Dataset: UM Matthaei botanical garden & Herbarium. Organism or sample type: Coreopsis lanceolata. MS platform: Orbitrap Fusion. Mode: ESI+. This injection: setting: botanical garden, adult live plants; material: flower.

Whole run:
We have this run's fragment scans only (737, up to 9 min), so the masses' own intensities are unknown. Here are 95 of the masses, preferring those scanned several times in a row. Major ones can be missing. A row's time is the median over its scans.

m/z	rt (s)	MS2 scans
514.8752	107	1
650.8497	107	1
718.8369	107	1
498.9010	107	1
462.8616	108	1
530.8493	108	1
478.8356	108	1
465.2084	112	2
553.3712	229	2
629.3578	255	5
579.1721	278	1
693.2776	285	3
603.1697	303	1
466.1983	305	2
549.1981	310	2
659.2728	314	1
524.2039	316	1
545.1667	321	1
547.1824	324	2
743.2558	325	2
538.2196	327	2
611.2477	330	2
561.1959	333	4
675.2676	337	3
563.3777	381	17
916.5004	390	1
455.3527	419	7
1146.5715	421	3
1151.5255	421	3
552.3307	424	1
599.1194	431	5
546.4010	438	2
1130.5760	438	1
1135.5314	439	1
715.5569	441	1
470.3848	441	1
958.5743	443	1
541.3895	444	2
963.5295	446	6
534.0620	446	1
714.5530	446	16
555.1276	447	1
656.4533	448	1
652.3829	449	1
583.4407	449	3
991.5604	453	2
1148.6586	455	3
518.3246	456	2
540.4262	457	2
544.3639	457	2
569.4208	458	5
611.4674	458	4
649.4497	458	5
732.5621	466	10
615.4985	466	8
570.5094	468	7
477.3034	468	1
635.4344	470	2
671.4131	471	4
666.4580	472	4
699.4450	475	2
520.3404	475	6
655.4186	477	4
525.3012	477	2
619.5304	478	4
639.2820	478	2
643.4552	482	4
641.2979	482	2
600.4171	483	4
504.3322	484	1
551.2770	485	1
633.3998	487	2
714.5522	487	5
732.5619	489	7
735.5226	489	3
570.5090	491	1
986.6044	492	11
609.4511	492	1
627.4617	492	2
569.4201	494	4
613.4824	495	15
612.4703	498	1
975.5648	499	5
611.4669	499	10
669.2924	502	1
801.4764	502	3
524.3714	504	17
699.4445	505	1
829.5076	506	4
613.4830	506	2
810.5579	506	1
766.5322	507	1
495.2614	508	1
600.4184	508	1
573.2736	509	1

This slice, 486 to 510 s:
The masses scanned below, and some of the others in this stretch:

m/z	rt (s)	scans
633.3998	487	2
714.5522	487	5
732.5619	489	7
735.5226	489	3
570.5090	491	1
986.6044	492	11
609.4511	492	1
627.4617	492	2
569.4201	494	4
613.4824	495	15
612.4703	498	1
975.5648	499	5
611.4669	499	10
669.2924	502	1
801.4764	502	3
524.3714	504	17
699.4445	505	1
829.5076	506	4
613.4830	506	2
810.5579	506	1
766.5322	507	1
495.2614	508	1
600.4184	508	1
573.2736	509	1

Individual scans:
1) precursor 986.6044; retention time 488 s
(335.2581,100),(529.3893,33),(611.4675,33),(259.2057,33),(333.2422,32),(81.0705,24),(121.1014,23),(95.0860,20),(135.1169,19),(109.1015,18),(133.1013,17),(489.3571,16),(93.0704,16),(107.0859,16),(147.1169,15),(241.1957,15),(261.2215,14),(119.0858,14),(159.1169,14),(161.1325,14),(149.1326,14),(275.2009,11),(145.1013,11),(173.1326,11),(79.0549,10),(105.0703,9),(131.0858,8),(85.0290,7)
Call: Fragments with one fitting formula: 173.1326 C13H17+, 161.1325 C12H17+, 159.1169 C12H15+, 149.1326 C11H17+, 147.1169 C11H15+, 145.1013 C11H13+, 135.1169 C10H15+, 133.1013 C10H13+, 131.0858 C10H11+, 121.1014 C9H13+, 119.0858 C9H11+, 109.1015 C8H13+, 107.0859 C8H11+, 105.0703 C8H9+, 95.0860 C7H11+, 93.0704 C7H9+, 85.0290 C4H5O2+, 81.0705 C6H9+, 79.0549 C6H7+. No formula scored well. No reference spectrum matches.

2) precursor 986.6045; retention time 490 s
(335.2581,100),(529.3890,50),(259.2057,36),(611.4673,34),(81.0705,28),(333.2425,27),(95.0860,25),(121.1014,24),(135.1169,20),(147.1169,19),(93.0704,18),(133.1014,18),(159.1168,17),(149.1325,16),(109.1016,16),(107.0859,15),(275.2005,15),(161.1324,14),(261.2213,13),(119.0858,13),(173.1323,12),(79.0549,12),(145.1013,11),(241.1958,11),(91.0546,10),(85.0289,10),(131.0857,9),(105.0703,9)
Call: Fragments with one fitting formula: 173.1323 C13H17+, 161.1324 C12H17+, 159.1168 C12H15+, 149.1325 C11H17+, 147.1169 C11H15+, 145.1013 C11H13+, 135.1169 C10H15+, 133.1014 C10H13+, 131.0857 C10H11+, 121.1014 C9H13+, 119.0858 C9H11+, 109.1016 C8H13+, 107.0859 C8H11+, 105.0703 C8H9+, 95.0860 C7H11+, 93.0704 C7H9+, 91.0546 C7H7+, 85.0289 C4H5O2+, 81.0705 C6H9+, 79.0549 C6H7+. No formula scored well. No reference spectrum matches.

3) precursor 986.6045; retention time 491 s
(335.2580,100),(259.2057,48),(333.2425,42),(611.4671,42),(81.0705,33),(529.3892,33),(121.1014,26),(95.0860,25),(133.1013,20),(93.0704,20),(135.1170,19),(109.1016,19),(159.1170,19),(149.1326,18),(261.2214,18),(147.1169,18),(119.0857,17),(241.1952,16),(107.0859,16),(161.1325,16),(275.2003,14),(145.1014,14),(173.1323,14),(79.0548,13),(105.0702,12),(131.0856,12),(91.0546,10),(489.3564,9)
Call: Fragments with one fitting formula: 173.1323 C13H17+, 161.1325 C12H17+, 159.1170 C12H15+, 149.1326 C11H17+, 147.1169 C11H15+, 145.1014 C11H13+, 135.1170 C10H15+, 133.1013 C10H13+, 131.0856 C10H11+, 121.1014 C9H13+, 119.0857 C9H11+, 109.1016 C8H13+, 107.0859 C8H11+, 105.0702 C8H9+, 95.0860 C7H11+, 93.0704 C7H9+, 91.0546 C7H7+, 81.0705 C6H9+, 79.0548 C6H7+. No formula scored well. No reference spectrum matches.

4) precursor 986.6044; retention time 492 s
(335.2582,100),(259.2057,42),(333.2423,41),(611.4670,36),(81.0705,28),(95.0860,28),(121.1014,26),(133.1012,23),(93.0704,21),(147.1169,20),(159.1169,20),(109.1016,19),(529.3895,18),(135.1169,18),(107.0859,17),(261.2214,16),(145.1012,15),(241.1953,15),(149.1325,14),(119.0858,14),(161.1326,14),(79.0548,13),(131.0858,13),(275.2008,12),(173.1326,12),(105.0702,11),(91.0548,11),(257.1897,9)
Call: Fragments with one fitting formula: 173.1326 C13H17+, 161.1326 C12H17+, 159.1169 C12H15+, 149.1325 C11H17+, 147.1169 C11H15+, 145.1012 C11H13+, 135.1169 C10H15+, 133.1012 C10H13+, 131.0858 C10H11+, 121.1014 C9H13+, 119.0858 C9H11+, 109.1016 C8H13+, 107.0859 C8H11+, 105.0702 C8H9+, 95.0860 C7H11+, 93.0704 C7H9+, 91.0548 C7H7+, 81.0705 C6H9+, 79.0548 C6H7+. No formula scored well. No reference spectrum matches.

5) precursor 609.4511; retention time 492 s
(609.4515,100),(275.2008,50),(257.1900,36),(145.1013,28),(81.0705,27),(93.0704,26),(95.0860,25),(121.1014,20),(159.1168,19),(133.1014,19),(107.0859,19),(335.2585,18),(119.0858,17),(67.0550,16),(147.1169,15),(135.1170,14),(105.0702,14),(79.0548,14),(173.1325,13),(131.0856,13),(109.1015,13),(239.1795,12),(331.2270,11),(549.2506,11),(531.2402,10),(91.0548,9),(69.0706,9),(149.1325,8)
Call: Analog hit: DG 36:6 | [M+H-H2O]+ | delta +13.9793 | +O -H2. Ion formula C39H61O5+. The scaffold is a hypothesis.
Peak formulas, by exact mass: 609.4515 = C39H61O5+ precursor; 331.2270 = C21H31O3+; 275.2008 = C18H27O2+; 173.1325 = C13H17+; 159.1168 = C12H15+; 149.1325 = C11H17+; 147.1169 = C11H15+; 145.1013 = C11H13+; 135.1170 = C10H15+; 133.1014 = C10H13+; 131.0856 = C10H11+; 121.1014 = C9H13+; 119.0858 = C9H11+; 109.1015 = C8H13+; 107.0859 = C8H11+; 105.0702 = C8H9+; 95.0860 = C7H11+; 93.0704 = C7H9+; 91.0548 = C7H7+; 81.0705 = C6H9+; 79.0548 = C6H7+

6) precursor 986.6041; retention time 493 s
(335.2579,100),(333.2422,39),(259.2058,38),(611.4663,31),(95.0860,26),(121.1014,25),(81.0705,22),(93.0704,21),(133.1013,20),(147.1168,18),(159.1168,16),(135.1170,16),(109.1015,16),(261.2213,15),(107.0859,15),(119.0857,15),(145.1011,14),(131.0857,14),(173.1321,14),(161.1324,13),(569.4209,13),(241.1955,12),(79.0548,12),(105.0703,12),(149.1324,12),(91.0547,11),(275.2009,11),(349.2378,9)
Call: Fragments with one fitting formula: 173.1321 C13H17+, 161.1324 C12H17+, 159.1168 C12H15+, 149.1324 C11H17+, 147.1168 C11H15+, 145.1011 C11H13+, 135.1170 C10H15+, 133.1013 C10H13+, 131.0857 C10H11+, 121.1014 C9H13+, 119.0857 C9H11+, 109.1015 C8H13+, 107.0859 C8H11+, 105.0703 C8H9+, 95.0860 C7H11+, 93.0704 C7H9+, 91.0547 C7H7+, 81.0705 C6H9+, 79.0548 C6H7+. No formula scored well. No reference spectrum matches.

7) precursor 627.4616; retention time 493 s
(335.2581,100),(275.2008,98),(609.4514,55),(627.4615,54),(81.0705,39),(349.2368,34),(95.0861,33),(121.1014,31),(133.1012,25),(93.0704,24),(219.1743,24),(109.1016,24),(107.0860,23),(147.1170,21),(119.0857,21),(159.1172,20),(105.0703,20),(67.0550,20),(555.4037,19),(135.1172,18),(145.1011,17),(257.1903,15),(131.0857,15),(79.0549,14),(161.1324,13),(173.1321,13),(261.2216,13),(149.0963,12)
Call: Tentative composition C39H63O6+. (p = 0.76).
Peak formulas, by exact mass: 627.4615 = C39H63O6+ precursor; 609.4514 = C39H61O5+ (loss of H2O); 555.4037 = C35H55O5+ (loss of C4H8O); 349.2368 = C21H33O4+; 335.2581 = C21H35O3+; 275.2008 = C18H27O2+; 261.2216 = C18H29O+; 257.1903 = C18H25O+; 219.1743 = C15H23O+; 173.1321 = C13H17+; 161.1324 = C12H17+; 159.1172 = C12H15+; 149.0963 = C10H13O+; 147.1170 = C11H15+; 145.1011 = C11H13+; 135.1172 = C10H15+; 133.1012 = C10H13+; 131.0857 = C10H11+; 121.1014 = C9H13+; 119.0857 = C9H11+; 109.1016 = C8H13+; 107.0860 = C8H11+; 105.0703 = C8H9+; 95.0861 = C7H11+; 93.0704 = C7H9+; 81.0705 = C6H9+; 79.0549 = C6H7+; 67.0550 = C5H7+

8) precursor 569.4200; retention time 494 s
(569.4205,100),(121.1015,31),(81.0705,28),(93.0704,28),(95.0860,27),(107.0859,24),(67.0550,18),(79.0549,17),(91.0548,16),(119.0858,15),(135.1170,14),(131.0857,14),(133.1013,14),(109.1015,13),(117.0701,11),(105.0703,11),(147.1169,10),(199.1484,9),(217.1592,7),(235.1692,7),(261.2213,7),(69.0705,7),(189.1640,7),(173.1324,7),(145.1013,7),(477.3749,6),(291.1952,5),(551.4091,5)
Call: Composition C36H57O5+; not identified further. (p = 0.94).
Peak formulas, by exact mass: 569.4205 = C36H57O5+ precursor; 551.4091 = C36H55O4+ (loss of H2O); 477.3749 = C33H49O2+ (loss of C3H8O3); 291.1952 = C18H27O3+; 261.2213 = C18H29O+; 235.1692 = C15H23O2+; 217.1592 = C15H21O+; 199.1484 = C15H19+; 189.1640 = C14H21+; 173.1324 = C13H17+; 147.1169 = C11H15+; 145.1013 = C11H13+; 135.1170 = C10H15+; 133.1013 = C10H13+; 131.0857 = C10H11+; 121.1015 = C9H13+; 119.0858 = C9H11+; 117.0701 = C9H9+; 109.1015 = C8H13+; 107.0859 = C8H11+; 105.0703 = C8H9+; 95.0860 = C7H11+; 93.0704 = C7H9+; 91.0548 = C7H7+; 81.0705 = C6H9+; 79.0549 = C6H7+; 69.0705 = C5H9+; 67.0550 = C5H7+

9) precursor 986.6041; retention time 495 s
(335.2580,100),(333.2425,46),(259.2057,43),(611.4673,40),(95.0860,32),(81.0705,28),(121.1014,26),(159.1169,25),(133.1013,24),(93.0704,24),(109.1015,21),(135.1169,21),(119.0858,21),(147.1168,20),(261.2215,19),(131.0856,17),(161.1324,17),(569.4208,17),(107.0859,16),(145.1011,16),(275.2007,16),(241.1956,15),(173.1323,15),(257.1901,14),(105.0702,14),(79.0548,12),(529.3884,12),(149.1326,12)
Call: Fragments with one fitting formula: 173.1323 C13H17+, 161.1324 C12H17+, 159.1169 C12H15+, 149.1326 C11H17+, 147.1168 C11H15+, 145.1011 C11H13+, 135.1169 C10H15+, 133.1013 C10H13+, 131.0856 C10H11+, 121.1014 C9H13+, 119.0858 C9H11+, 109.1015 C8H13+, 107.0859 C8H11+, 105.0702 C8H9+, 95.0860 C7H11+, 93.0704 C7H9+, 81.0705 C6H9+, 79.0548 C6H7+. No formula scored well. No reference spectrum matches.

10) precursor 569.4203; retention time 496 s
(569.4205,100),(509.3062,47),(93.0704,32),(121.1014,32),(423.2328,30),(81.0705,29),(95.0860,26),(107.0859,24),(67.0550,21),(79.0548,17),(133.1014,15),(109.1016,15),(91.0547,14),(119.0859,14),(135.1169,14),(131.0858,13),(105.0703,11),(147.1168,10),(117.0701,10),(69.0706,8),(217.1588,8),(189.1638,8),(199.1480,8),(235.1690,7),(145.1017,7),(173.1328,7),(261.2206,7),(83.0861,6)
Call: Composition C36H57O5+; not identified further. A better scan would help confirm this. (p = 0.92).
Peak formulas, by exact mass: 569.4205 = C36H57O5+ precursor; 261.2206 = C18H29O+; 235.1690 = C15H23O2+; 217.1588 = C15H21O+; 199.1480 = C15H19+; 189.1638 = C14H21+; 173.1328 = C13H17+; 147.1168 = C11H15+; 145.1017 = C11H13+; 135.1169 = C10H15+; 133.1014 = C10H13+; 131.0858 = C10H11+; 121.1014 = C9H13+; 119.0859 = C9H11+; 117.0701 = C9H9+; 109.1016 = C8H13+; 107.0859 = C8H11+; 105.0703 = C8H9+; 95.0860 = C7H11+; 93.0704 = C7H9+; 91.0547 = C7H7+; 83.0861 = C6H11+; 81.0705 = C6H9+; 79.0548 = C6H7+; 69.0706 = C5H9+; 67.0550 = C5H7+

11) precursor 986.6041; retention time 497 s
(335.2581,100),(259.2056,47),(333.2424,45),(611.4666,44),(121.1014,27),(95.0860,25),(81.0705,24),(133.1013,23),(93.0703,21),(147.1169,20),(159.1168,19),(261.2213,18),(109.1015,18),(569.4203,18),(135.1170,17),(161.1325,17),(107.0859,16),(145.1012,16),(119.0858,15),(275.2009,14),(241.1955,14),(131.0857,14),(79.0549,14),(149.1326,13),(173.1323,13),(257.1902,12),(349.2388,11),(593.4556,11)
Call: Fragments with one fitting formula: 173.1323 C13H17+, 161.1325 C12H17+, 159.1168 C12H15+, 149.1326 C11H17+, 147.1169 C11H15+, 145.1012 C11H13+, 135.1170 C10H15+, 133.1013 C10H13+, 131.0857 C10H11+, 121.1014 C9H13+, 119.0858 C9H11+, 109.1015 C8H13+, 107.0859 C8H11+, 95.0860 C7H11+, 93.0703 C7H9+, 81.0705 C6H9+, 79.0549 C6H7+. No formula scored well. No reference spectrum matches.

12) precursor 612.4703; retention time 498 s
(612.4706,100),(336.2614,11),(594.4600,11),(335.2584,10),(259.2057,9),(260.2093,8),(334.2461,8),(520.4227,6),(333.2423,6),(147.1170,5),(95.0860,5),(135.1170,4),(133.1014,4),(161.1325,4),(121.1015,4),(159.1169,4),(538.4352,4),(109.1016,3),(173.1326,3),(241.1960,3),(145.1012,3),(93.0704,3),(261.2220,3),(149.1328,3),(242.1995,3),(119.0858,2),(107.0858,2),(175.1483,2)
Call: Composition C39H63O5+; not identified further. The selected precursor is its M+1 isotope peak. (p = 0.92)

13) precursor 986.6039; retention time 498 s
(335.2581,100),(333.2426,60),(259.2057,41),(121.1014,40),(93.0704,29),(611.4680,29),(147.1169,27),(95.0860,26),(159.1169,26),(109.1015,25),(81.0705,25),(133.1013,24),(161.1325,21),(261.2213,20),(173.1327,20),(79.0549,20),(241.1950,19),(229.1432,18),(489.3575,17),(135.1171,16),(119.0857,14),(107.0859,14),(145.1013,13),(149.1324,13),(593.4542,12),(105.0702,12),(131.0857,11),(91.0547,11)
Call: Fragments with one fitting formula: 173.1327 C13H17+, 161.1325 C12H17+, 159.1169 C12H15+, 149.1324 C11H17+, 147.1169 C11H15+, 145.1013 C11H13+, 135.1171 C10H15+, 133.1013 C10H13+, 131.0857 C10H11+, 121.1014 C9H13+, 119.0857 C9H11+, 109.1015 C8H13+, 107.0859 C8H11+, 105.0702 C8H9+, 95.0860 C7H11+, 93.0704 C7H9+, 91.0547 C7H7+, 81.0705 C6H9+, 79.0549 C6H7+. No formula scored well. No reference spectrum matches.

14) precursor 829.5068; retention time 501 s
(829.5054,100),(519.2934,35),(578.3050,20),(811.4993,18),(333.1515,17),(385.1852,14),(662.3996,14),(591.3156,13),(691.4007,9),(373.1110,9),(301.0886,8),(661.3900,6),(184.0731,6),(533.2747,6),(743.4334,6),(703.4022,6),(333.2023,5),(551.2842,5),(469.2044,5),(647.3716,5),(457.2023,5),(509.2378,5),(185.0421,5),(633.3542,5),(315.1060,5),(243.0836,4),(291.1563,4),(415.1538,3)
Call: Tentative composition C42H73N2O14+. This ion alone may not settle the call. (p = 0.52).
Peak formulas, by exact mass: 829.5054 = C42H73N2O14+ precursor; 811.4993 = C42H71N2O13+ (loss of H2O); 691.4007 = C33H59N2O13+ (loss of C9H14O); 661.3900 = C32H57N2O12+ (loss of C10H16O2); 591.3156 = C27H47N2O12+; 578.3050 = C26H46N2O12+•; 509.2378 = C26H37O10+; 469.2044 = C18H33N2O12+; 457.2023 = C17H33N2O12+; 415.1538 = C26H23O5+; 385.1852 = C19H29O8+; 373.1110 = C11H21N2O12+; 333.2023 = C15H29N2O6+; 333.1515 = C10H25N2O10+; 315.1060 = C24H13N+•; 301.0886 = C8H17N2O10+; 291.1563 = C12H23N2O6+; 243.0836 = C6H15N2O8+

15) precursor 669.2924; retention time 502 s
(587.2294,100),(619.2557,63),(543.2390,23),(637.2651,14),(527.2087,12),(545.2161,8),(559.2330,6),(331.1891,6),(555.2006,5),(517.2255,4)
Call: Tentative composition C37H41N4O8+. (p = 0.68). Class: Tetrapyrroles and derivatives.
Peak formulas, by exact mass: 637.2651 = C36H37N4O7+ (loss of CH4O); 619.2557 = C36H35N4O6+; 587.2294 = C35H31N4O5+; 545.2161 = C32H33O8+ (loss of C5H8N4); 527.2087 = C32H31O7+ (loss of C5H10N4O); 517.2255 = C32H29N4O3+ (loss of C5H12O5)

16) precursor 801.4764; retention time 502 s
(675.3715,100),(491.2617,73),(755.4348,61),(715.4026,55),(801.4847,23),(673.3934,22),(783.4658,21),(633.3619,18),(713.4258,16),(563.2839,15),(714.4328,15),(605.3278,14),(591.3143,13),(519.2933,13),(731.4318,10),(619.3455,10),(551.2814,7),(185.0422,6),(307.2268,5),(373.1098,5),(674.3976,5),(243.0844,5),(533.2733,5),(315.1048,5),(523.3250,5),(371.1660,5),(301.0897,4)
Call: Losses from the precursor: H2O to 783.4658, C2H6O to 755.4348. No formula scored well. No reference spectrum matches.

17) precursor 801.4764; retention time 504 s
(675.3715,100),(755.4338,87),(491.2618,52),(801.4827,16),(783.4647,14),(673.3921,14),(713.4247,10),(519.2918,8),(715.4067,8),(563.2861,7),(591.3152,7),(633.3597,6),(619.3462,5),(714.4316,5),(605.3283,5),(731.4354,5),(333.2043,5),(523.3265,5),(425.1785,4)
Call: Losses from the precursor: H2O to 783.4647, C2H6O to 755.4338. No formula scored well. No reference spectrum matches.

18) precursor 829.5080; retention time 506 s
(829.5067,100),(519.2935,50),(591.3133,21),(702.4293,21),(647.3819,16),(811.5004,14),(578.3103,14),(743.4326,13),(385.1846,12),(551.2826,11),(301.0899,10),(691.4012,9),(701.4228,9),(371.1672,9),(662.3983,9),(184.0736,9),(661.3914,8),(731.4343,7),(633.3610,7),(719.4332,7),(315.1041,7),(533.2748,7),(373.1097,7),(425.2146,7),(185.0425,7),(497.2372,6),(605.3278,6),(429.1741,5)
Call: Losses from the precursor: H2O to 811.5004. No formula scored well. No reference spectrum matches.

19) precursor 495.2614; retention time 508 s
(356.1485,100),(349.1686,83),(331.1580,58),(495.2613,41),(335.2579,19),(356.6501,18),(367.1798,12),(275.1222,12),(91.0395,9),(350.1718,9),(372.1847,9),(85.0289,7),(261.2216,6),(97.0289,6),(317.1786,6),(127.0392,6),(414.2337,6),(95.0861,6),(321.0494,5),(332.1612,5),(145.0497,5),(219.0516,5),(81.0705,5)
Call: Fragments with one fitting formula: 127.0392 C6H7O3+, 97.0289 C5H5O2+, 95.0861 C7H11+, 91.0395 C3H7O3+, 85.0289 C4H5O2+. No formula scored well. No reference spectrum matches.

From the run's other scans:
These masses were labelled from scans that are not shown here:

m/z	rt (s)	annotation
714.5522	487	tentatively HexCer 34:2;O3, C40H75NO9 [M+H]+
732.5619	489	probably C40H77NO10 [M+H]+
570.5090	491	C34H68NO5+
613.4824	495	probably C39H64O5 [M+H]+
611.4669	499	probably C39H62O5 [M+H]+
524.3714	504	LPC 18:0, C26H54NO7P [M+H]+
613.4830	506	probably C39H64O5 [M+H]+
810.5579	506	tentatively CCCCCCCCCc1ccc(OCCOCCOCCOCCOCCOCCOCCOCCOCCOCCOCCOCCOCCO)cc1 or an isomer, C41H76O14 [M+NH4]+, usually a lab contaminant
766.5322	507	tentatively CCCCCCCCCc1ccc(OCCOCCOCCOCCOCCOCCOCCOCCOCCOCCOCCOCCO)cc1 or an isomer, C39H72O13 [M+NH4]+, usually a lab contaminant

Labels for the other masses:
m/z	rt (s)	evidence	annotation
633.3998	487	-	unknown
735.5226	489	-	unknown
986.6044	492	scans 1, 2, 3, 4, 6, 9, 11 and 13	unknown
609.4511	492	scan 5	C39H61O5+
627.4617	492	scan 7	tentatively C39H63O6+
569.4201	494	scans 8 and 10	C36H57O5+
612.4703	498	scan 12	perhaps an isotope peak of C39H63O5+
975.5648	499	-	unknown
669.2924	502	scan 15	tentatively C37H41N4O8+
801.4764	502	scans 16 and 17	unknown
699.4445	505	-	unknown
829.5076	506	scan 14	tentatively C42H73N2O14+
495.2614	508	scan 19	unknown
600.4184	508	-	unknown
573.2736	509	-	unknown